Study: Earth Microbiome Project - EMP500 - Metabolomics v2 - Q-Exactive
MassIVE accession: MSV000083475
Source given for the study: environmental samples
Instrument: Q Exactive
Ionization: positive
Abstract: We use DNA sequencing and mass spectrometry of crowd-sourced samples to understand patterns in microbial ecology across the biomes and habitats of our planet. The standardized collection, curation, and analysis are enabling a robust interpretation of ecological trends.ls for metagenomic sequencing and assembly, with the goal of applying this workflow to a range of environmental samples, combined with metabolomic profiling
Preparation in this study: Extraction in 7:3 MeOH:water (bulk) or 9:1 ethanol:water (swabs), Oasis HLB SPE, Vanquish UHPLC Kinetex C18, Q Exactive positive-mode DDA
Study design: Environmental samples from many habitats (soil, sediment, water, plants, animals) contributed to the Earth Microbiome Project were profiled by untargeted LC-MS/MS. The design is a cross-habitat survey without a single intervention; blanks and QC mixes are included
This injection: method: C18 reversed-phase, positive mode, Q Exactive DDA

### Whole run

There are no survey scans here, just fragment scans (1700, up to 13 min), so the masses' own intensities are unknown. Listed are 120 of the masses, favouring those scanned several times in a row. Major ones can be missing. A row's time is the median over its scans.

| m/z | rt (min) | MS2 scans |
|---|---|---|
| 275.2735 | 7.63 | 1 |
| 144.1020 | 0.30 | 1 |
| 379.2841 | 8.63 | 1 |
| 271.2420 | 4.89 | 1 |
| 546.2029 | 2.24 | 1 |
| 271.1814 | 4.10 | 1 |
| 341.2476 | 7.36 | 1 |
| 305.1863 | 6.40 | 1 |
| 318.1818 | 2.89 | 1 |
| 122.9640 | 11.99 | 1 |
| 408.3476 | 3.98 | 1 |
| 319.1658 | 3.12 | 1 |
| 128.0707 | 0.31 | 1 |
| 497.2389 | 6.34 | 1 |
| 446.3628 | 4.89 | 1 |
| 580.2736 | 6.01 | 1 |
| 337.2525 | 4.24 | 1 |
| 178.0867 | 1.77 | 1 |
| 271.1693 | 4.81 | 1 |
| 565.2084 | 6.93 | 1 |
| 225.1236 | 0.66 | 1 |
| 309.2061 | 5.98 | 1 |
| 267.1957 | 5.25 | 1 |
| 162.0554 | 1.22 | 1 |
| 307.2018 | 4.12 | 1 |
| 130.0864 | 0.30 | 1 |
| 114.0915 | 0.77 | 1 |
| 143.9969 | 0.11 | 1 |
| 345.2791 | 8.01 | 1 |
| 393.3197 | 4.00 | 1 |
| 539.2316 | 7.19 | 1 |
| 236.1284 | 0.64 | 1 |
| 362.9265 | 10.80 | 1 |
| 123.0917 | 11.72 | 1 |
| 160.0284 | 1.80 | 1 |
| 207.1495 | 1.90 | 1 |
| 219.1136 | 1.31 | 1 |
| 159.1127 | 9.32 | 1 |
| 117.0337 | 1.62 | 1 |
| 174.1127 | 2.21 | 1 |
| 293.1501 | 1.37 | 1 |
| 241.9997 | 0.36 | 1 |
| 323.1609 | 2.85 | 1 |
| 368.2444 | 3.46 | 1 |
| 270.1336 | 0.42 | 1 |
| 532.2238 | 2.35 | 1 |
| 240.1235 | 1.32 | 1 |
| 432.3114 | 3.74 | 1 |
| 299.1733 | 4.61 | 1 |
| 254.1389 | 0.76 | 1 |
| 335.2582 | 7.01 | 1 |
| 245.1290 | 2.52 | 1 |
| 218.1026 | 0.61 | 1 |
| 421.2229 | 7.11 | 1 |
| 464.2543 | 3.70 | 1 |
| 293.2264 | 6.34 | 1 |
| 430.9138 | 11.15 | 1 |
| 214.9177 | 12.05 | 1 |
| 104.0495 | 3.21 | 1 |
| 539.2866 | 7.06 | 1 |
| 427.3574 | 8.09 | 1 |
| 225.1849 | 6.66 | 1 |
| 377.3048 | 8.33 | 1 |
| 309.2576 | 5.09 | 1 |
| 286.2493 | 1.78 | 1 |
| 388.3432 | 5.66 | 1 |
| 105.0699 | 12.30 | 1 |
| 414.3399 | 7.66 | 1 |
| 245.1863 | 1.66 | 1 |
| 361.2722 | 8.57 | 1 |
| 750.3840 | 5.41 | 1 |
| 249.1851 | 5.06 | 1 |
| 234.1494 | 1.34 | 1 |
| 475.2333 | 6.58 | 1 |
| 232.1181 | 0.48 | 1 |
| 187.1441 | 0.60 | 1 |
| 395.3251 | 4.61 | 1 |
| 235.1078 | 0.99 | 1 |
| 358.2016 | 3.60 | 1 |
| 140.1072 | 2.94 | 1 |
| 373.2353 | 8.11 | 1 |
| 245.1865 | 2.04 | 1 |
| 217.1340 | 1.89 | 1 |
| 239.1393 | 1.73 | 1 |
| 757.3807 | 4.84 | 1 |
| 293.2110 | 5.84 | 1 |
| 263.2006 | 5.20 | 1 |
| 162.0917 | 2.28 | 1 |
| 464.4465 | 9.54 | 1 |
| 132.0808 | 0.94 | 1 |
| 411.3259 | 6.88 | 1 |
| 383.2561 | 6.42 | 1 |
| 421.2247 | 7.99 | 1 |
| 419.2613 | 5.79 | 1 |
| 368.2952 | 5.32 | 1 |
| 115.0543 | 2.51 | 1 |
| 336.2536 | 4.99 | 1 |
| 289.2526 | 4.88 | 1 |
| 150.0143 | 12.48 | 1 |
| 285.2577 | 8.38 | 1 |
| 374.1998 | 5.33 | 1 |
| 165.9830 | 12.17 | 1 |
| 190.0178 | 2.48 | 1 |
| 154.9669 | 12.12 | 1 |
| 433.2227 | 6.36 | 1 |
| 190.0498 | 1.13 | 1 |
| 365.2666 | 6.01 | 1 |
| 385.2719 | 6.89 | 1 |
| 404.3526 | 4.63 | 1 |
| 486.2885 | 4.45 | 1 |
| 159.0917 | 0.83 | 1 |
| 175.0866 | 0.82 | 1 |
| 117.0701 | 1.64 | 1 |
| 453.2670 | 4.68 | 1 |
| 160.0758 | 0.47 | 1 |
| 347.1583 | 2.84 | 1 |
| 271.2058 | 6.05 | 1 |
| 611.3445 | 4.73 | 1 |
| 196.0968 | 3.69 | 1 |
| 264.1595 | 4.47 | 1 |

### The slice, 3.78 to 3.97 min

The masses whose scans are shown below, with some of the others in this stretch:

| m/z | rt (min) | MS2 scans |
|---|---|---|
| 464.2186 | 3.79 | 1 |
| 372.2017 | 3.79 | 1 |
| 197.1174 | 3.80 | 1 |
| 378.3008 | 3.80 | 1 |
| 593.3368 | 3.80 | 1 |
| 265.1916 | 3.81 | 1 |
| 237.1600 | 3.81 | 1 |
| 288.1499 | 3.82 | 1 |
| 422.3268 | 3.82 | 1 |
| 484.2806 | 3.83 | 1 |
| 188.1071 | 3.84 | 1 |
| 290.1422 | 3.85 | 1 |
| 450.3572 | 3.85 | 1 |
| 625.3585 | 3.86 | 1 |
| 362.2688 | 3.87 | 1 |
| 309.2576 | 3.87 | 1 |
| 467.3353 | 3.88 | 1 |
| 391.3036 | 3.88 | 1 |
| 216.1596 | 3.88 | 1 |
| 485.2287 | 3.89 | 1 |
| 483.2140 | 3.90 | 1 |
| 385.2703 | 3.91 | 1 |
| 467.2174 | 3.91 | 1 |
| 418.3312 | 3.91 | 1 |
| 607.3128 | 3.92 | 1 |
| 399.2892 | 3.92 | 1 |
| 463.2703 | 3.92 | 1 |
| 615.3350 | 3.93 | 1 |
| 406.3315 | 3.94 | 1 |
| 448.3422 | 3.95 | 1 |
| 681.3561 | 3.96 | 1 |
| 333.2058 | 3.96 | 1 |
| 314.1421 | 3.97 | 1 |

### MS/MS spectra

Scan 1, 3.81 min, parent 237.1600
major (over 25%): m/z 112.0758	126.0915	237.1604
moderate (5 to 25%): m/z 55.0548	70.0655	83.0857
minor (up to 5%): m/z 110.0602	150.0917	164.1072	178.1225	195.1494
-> Ion formula C13H21N2O2+; adduct and structure open.
Fragment ions: m/z 237.1604 precursor | m/z 164.1072 C10H14NO+ | m/z 126.0915 C7H12NO+ | m/z 112.0758 C6H10NO+ | m/z 83.0857 C6H11+ | m/z 70.0655 C4H8N+ | m/z 55.0548 C4H7+

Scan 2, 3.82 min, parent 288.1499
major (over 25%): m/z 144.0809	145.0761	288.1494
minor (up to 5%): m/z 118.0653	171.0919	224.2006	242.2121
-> C19H18N3+; most likely C19H17N3 as [M+H]+. No structure assigned. Likely class: Indoles and derivatives.
Fragment ions: m/z 288.1494 precursor | m/z 145.0761 C9H9N2+ | m/z 144.0809 C10H10N+

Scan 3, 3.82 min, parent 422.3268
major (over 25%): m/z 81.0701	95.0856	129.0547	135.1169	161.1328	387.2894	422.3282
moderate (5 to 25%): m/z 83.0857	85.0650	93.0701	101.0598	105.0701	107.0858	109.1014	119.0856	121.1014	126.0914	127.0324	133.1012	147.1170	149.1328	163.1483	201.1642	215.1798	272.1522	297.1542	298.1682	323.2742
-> C25H44NO4+; most likely C25H40O4 as [M+NH4]+. No structure assigned. Likely class: Steroids and steroid derivatives.
Fragment ions: m/z 422.3282 precursor | m/z 387.2894 C25H39O3+ | m/z 323.2742 C24H35+ | m/z 215.1798 C16H23+ | m/z 201.1642 C15H21+ | m/z 163.1483 C12H19+ | m/z 161.1328 C12H17+ | m/z 149.1328 C11H17+ | m/z 147.1170 C11H15+ | m/z 135.1169 C10H15+ | m/z 133.1012 C10H13+ | m/z 129.0547 C6H9O3+ | m/z 119.0856 C9H11+ | m/z 109.1014 C8H13+ | m/z 107.0858 C8H11+ | m/z 105.0701 C8H9+ | m/z 101.0598 C5H9O2+ | m/z 95.0856 C7H11+ | m/z 93.0701 C7H9+ | m/z 85.0650 C5H9O+ | m/z 83.0857 C6H11+ | m/z 81.0701 C6H9+

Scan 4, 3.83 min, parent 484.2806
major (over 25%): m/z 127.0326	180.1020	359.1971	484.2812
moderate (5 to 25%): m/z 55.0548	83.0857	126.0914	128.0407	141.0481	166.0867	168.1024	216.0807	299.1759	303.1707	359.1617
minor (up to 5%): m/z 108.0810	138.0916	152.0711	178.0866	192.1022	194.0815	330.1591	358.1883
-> By mass alone: 168.1024 C9H14NO2+, 166.0867 C9H12NO2+, 126.0914 C7H12NO+, 83.0857 C6H11+.

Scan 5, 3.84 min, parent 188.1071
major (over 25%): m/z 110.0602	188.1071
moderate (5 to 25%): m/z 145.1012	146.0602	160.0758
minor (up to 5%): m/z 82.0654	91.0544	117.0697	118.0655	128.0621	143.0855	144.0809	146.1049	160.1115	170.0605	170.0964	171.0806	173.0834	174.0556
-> C12H14NO+; most likely C12H13NO as [M+H]+. No structure assigned.
Fragment ions: m/z 188.1071 precursor | m/z 171.0806 C12H11O+ | m/z 170.0964 C12H12N+ | m/z 160.1115 C11H14N+ | m/z 160.0758 C10H10NO+ | m/z 146.0602 C9H8NO+ | m/z 145.1012 C11H13+ | m/z 144.0809 C10H10N+ | m/z 143.0855 C11H11+ | m/z 118.0655 C8H8N+ | m/z 117.0697 C9H9+ | m/z 110.0602 C6H8NO+ | m/z 91.0544 C7H7+

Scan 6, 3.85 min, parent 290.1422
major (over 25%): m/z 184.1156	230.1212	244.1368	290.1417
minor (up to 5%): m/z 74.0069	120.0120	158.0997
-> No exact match. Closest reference: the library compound, CSCCC(NC(C)C(=O)O)C(=O)O ([M+H]+ 222.0795), shifted by +68.0626 (+C5H8). Formula C13H23NO4S, [M+H]+. The scaffold is a hypothesis.
Fragment ions: m/z 290.1417 precursor | m/z 244.1368 C12H22NO2S+ | m/z 230.1212 C11H20NO2S+ | m/z 184.1156 C10H18NS+ | m/z 158.0997 C8H16NS+

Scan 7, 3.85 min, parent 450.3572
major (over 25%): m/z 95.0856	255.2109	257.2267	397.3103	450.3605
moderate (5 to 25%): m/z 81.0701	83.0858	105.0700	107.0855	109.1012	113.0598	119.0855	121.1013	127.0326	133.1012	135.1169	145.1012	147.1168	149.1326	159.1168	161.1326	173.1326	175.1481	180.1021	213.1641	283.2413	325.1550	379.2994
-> Ion formula probably C27H48NO4+. Likely class: Steroids and steroid derivatives.
Fragment ions: m/z 450.3605 precursor | m/z 397.3103 C27H41O2+ | m/z 379.2994 C27H39O+ | m/z 257.2267 C19H29+ | m/z 213.1641 C16H21+ | m/z 180.1021 C10H14NO2+ | m/z 175.1481 C13H19+ | m/z 173.1326 C13H17+ | m/z 161.1326 C12H17+ | m/z 159.1168 C12H15+ | m/z 149.1326 C11H17+ | m/z 147.1168 C11H15+ | m/z 145.1012 C11H13+ | m/z 135.1169 C10H15+ | m/z 133.1012 C10H13+ | m/z 119.0855 C9H11+ | m/z 113.0598 C6H9O2+ | m/z 109.1012 C8H13+ | m/z 107.0855 C8H11+ | m/z 105.0700 C8H9+ | m/z 95.0856 C7H11+ | m/z 83.0858 C6H11+ | m/z 81.0701 C6H9+

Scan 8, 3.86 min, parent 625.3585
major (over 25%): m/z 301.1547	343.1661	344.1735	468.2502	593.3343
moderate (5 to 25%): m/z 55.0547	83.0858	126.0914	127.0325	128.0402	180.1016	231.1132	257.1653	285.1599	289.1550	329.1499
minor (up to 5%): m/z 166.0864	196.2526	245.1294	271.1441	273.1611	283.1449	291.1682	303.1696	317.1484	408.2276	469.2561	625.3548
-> C34H49N4O7+; most likely C34H48N4O7 as [M+H]+. No structure assigned. Likely class: Tetrapyrroles and derivatives.
Fragment ions: m/z 625.3548 precursor | m/z 593.3343 C33H45N4O6+ | m/z 468.2502 C26H34N3O5+ | m/z 408.2276 C24H30N3O3+ | m/z 344.1735 C19H24N2O4+• | m/z 343.1661 C19H23N2O4+ | m/z 329.1499 C18H21N2O4+ | m/z 301.1547 C17H21N2O3+ | m/z 289.1550 C16H21N2O3+ | m/z 285.1599 C17H21N2O2+ | m/z 257.1653 C16H21N2O+ | m/z 231.1132 C13H15N2O2+ | m/z 180.1016 C10H14NO2+ | m/z 166.0864 C9H12NO2+ | m/z 126.0914 C7H12NO+ | m/z 83.0858 C6H11+ | m/z 55.0547 C4H7+

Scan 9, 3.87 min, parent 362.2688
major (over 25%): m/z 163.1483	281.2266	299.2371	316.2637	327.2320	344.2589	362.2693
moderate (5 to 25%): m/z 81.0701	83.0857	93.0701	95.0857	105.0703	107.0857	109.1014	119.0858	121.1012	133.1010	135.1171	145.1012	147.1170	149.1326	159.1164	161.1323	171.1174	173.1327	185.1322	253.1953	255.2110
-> Ion formula C22H36NO3+; adduct and structure open.
Fragment ions: m/z 362.2693 precursor | m/z 344.2589 C22H34NO2+ | m/z 327.2320 C22H31O2+ | m/z 316.2637 C21H34NO+ | m/z 299.2371 C21H31O+ | m/z 281.2266 C21H29+ | m/z 255.2110 C19H27+ | m/z 253.1953 C19H25+ | m/z 185.1322 C14H17+ | m/z 173.1327 C13H17+ | m/z 171.1174 C13H15+ | m/z 163.1483 C12H19+ | m/z 161.1323 C12H17+ | m/z 159.1164 C12H15+ | m/z 149.1326 C11H17+ | m/z 147.1170 C11H15+ | m/z 145.1012 C11H13+ | m/z 135.1171 C10H15+ | m/z 133.1010 C10H13+ | m/z 119.0858 C9H11+ | m/z 109.1014 C8H13+ | m/z 107.0857 C8H11+ | m/z 105.0703 C8H9+ | m/z 95.0857 C7H11+ | m/z 93.0701 C7H9+ | m/z 83.0857 C6H11+ | m/z 81.0701 C6H9+

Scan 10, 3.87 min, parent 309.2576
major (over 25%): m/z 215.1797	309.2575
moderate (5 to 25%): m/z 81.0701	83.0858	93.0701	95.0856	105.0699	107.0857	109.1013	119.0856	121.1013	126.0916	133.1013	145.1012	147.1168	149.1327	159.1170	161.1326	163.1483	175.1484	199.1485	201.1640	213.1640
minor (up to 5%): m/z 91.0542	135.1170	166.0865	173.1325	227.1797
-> Ion formula probably C23H33+.
Fragment ions: m/z 309.2575 precursor | m/z 227.1797 C17H23+ | m/z 215.1797 C16H23+ | m/z 213.1640 C16H21+ | m/z 201.1640 C15H21+ | m/z 199.1485 C15H19+ | m/z 175.1484 C13H19+ | m/z 173.1325 C13H17+ | m/z 163.1483 C12H19+ | m/z 161.1326 C12H17+ | m/z 159.1170 C12H15+ | m/z 149.1327 C11H17+ | m/z 147.1168 C11H15+ | m/z 145.1012 C11H13+ | m/z 135.1170 C10H15+ | m/z 133.1013 C10H13+ | m/z 119.0856 C9H11+ | m/z 109.1013 C8H13+ | m/z 107.0857 C8H11+ | m/z 105.0699 C8H9+ | m/z 95.0856 C7H11+ | m/z 93.0701 C7H9+ | m/z 91.0542 C7H7+ | m/z 83.0858 C6H11+ | m/z 81.0701 C6H9+

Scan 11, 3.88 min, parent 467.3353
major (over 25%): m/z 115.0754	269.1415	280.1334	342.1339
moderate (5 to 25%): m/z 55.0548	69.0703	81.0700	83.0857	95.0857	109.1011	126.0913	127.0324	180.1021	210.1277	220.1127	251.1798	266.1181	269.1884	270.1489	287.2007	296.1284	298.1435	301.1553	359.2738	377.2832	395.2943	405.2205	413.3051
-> By mass alone: 126.0913 C7H12NO+, 115.0754 C6H11O2+, 109.1011 C8H13+, 95.0857 C7H11+, 83.0857 C6H11+, 81.0700 C6H9+, 69.0703 C5H9+.

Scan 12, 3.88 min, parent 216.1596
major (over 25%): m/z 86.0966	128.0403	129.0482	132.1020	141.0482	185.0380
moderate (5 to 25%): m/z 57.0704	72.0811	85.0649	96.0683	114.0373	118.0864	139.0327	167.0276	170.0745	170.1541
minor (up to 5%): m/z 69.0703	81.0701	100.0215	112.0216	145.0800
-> Ion formula C11H22NO3+; adduct and structure open. This scan alone may not settle the call. Some main peaks are unassigned, so the spectrum may be mixed.

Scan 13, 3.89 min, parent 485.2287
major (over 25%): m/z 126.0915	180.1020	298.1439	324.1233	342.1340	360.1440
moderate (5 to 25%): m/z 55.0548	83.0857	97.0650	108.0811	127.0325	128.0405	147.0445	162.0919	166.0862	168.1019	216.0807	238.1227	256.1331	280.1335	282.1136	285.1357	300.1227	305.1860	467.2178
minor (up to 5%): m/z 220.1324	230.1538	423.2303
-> Ion formula probably C26H33N2O7+. Another ion of the same compound would help confirm this.
Fragment ions: m/z 467.2178 C26H31N2O6+ | m/z 360.1440 C19H22NO6+ | m/z 342.1340 C19H20NO5+ | m/z 324.1233 C19H18NO4+ | m/z 305.1860 C17H25N2O3+ | m/z 300.1227 C17H18NO4+ | m/z 298.1439 C18H20NO3+ | m/z 285.1357 C17H19NO3+• | m/z 280.1335 C18H18NO2+ | m/z 256.1331 C16H18NO2+ | m/z 238.1227 C16H16NO+ | m/z 230.1538 C15H20NO+ | m/z 220.1324 C13H18NO2+ | m/z 216.0807 C16H10N+ | m/z 180.1020 C10H14NO2+ | m/z 168.1019 C9H14NO2+ | m/z 166.0862 C9H12NO2+ | m/z 162.0919 C10H12NO+ | m/z 147.0445 C9H7O2+ | m/z 126.0915 C7H12NO+ | m/z 108.0811 C7H10N+ | m/z 97.0650 C6H9O+ | m/z 83.0857 C6H11+ | m/z 55.0548 C4H7+

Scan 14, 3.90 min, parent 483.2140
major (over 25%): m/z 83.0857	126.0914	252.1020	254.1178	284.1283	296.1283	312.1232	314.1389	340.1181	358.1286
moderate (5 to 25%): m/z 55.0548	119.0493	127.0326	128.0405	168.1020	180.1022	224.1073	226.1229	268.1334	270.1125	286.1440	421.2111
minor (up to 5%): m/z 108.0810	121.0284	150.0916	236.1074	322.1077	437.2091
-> Ion formula probably C26H31N2O7+.
Fragment ions: m/z 421.2111 C25H29N2O4+ | m/z 358.1286 C19H20NO6+ | m/z 340.1181 C19H18NO5+ | m/z 322.1077 C19H16NO4+ | m/z 314.1389 C18H20NO4+ | m/z 312.1232 C18H18NO4+ | m/z 296.1283 C18H18NO3+ | m/z 286.1440 C17H20NO3+ | m/z 284.1283 C17H18NO3+ | m/z 270.1125 C16H16NO3+ | m/z 268.1334 C17H18NO2+ | m/z 254.1178 C16H16NO2+ | m/z 252.1020 C16H14NO2+ | m/z 236.1074 C16H14NO+ | m/z 226.1229 C15H16NO+ | m/z 224.1073 C15H14NO+ | m/z 180.1022 C10H14NO2+ | m/z 168.1020 C9H14NO2+ | m/z 126.0914 C7H12NO+ | m/z 119.0493 C8H7O+ | m/z 108.0810 C7H10N+ | m/z 83.0857 C6H11+ | m/z 55.0548 C4H7+

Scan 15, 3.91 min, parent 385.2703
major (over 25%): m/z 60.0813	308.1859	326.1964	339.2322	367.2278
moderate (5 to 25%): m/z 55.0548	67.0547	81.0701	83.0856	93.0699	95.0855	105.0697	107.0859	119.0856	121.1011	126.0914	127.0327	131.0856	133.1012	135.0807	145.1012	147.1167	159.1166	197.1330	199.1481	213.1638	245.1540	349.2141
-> Precursor loses C3H9N to 326.1964. By mass alone: 159.1166 C12H15+, 147.1167 C11H15+, 145.1012 C11H13+, 135.0807 C9H11O+, 133.1012 C10H13+, 131.0856 C10H11+, 126.0914 C7H12NO+, 119.0856 C9H11+, 107.0859 C8H11+, 105.0697 C8H9+, 95.0855 C7H11+, 93.0699 C7H9+, 83.0856 C6H11+, 81.0701 C6H9+, 67.0547 C5H7+, 60.0813 C3H10N+. Ranked ion formulas (unconfirmed): C20H37N2O5+, score 0.20.

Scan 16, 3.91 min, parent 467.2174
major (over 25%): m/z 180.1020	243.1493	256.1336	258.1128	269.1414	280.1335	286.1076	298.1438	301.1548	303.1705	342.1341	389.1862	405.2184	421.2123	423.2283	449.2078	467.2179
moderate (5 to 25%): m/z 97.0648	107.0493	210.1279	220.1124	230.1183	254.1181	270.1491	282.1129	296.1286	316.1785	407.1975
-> Ion formula probably C26H31N2O6+.
Fragment ions: m/z 467.2179 precursor | m/z 449.2078 C26H29N2O5+ | m/z 423.2283 C25H31N2O4+ | m/z 421.2123 C25H29N2O4+ | m/z 407.1975 C24H27N2O4+ | m/z 405.2184 C25H29N2O3+ | m/z 389.1862 C24H25N2O3+ | m/z 342.1341 C19H20NO5+ | m/z 316.1785 C18H24N2O3+• | m/z 303.1705 C17H23N2O3+ | m/z 301.1548 C17H21N2O3+ | m/z 298.1438 C18H20NO3+ | m/z 296.1286 C18H18NO3+ | m/z 286.1076 C16H16NO4+ | m/z 282.1129 C17H16NO3+ | m/z 280.1335 C18H18NO2+ | m/z 270.1491 C17H20NO2+ | m/z 269.1414 C17H19NO2+• | m/z 258.1128 C15H16NO3+ | m/z 256.1336 C16H18NO2+ | m/z 254.1181 C16H16NO2+ | m/z 243.1493 C15H19N2O+ | m/z 230.1183 C14H16NO2+ | m/z 220.1124 C16H14N+ | m/z 210.1279 C15H16N+ | m/z 180.1020 C10H14NO2+ | m/z 107.0493 C7H7O+ | m/z 97.0648 C6H9O+

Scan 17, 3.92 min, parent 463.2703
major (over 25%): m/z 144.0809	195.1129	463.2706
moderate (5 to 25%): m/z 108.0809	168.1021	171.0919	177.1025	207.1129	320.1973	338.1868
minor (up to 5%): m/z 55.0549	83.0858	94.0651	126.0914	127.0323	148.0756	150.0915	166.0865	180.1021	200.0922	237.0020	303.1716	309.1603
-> Ranked ion formulas (unconfirmed): C27H35N4O3+, score 0.61. Top candidate: [M+H]+ of C27H34N4O3. If C27H35N4O3+: assigned ions: 338.1868 C20H24N3O2+, 320.1973 C17H26N3O3+, 309.1603 C19H21N2O2+, 207.1129 C11H15N2O2+, 195.1129 C10H15N2O2+, 177.1025 C10H13N2O+, 171.0919 C11H11N2+, 168.1021 C9H14NO2+, 166.0865 C9H12NO2+, 150.0915 C9H12NO+, 144.0809 C10H10N+, 126.0914 C7H12NO+, 108.0809 C7H10N+, 83.0858 C6H11+.

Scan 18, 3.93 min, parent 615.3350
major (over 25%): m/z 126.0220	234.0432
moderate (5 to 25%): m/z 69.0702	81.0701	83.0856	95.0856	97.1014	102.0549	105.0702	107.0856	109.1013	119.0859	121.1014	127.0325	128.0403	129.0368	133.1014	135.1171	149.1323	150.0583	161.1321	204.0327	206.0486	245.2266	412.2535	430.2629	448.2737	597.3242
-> Precursor loses H2O to 597.3242. By mass alone: 161.1321 C12H17+, 149.1323 C11H17+, 135.1171 C10H15+, 133.1014 C10H13+, 119.0859 C9H11+, 109.1013 C8H13+, 107.0856 C8H11+, 105.0702 C8H9+, 102.0549 C4H8NO2+, 97.1014 C7H13+, 95.0856 C7H11+, 83.0856 C6H11+, 81.0701 C6H9+, 69.0702 C5H9+.

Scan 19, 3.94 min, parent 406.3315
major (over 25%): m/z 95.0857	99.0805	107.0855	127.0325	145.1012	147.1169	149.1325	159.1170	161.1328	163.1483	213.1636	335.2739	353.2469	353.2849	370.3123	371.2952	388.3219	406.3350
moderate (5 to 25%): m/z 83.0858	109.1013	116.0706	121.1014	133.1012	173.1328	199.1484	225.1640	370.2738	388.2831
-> Ion formula C25H44NO3+; adduct and structure open. Likely class: Steroids and steroid derivatives.
Fragment ions: m/z 406.3350 precursor | m/z 388.3219 C25H42NO2+ | m/z 371.2952 C25H39O2+ | m/z 353.2849 C25H37O+ | m/z 335.2739 C25H35+ | m/z 213.1636 C16H21+ | m/z 199.1484 C15H19+ | m/z 173.1328 C13H17+ | m/z 163.1483 C12H19+ | m/z 161.1328 C12H17+ | m/z 159.1170 C12H15+ | m/z 149.1325 C11H17+ | m/z 147.1169 C11H15+ | m/z 145.1012 C11H13+ | m/z 133.1012 C10H13+ | m/z 116.0706 C5H10NO2+ | m/z 109.1013 C8H13+ | m/z 107.0855 C8H11+ | m/z 99.0805 C6H11O+ | m/z 95.0857 C7H11+ | m/z 83.0858 C6H11+

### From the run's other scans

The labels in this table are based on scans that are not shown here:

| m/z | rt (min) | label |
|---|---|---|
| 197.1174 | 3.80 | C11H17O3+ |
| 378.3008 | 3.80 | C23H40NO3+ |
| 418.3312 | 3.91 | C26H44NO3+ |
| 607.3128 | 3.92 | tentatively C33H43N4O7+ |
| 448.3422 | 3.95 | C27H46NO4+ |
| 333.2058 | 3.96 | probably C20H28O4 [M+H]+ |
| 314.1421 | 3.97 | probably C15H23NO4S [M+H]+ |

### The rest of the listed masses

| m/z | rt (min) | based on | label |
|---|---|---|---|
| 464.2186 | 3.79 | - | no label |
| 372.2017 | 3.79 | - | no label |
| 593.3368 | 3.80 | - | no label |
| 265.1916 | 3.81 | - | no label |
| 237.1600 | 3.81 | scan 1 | C13H21N2O2+ |
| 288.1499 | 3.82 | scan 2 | probably C19H17N3 [M+H]+ |
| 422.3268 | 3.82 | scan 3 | probably C25H40O4 [M+NH4]+ |
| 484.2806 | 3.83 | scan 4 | no label |
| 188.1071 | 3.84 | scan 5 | probably C12H13NO [M+H]+ |
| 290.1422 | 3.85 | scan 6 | probably C13H23NO4S [M+H]+ |
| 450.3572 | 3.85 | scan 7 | tentatively C27H48NO4+ |
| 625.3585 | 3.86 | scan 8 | probably C34H48N4O7 [M+H]+ |
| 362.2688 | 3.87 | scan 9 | C22H36NO3+ |
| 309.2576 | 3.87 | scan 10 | tentatively C23H33+ |
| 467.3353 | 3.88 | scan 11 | no label |
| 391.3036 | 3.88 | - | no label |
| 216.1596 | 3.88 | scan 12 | probably C11H22NO3+ (the spectrum may be mixed) |
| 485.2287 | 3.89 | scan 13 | tentatively C26H33N2O7+ |
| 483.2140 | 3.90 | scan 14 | tentatively C26H31N2O7+ |
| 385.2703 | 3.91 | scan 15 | no label |
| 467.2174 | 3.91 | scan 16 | tentatively C26H31N2O6+ |
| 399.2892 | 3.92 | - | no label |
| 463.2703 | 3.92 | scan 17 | no label |
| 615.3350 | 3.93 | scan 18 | no label |
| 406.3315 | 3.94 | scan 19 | C25H44NO3+ |
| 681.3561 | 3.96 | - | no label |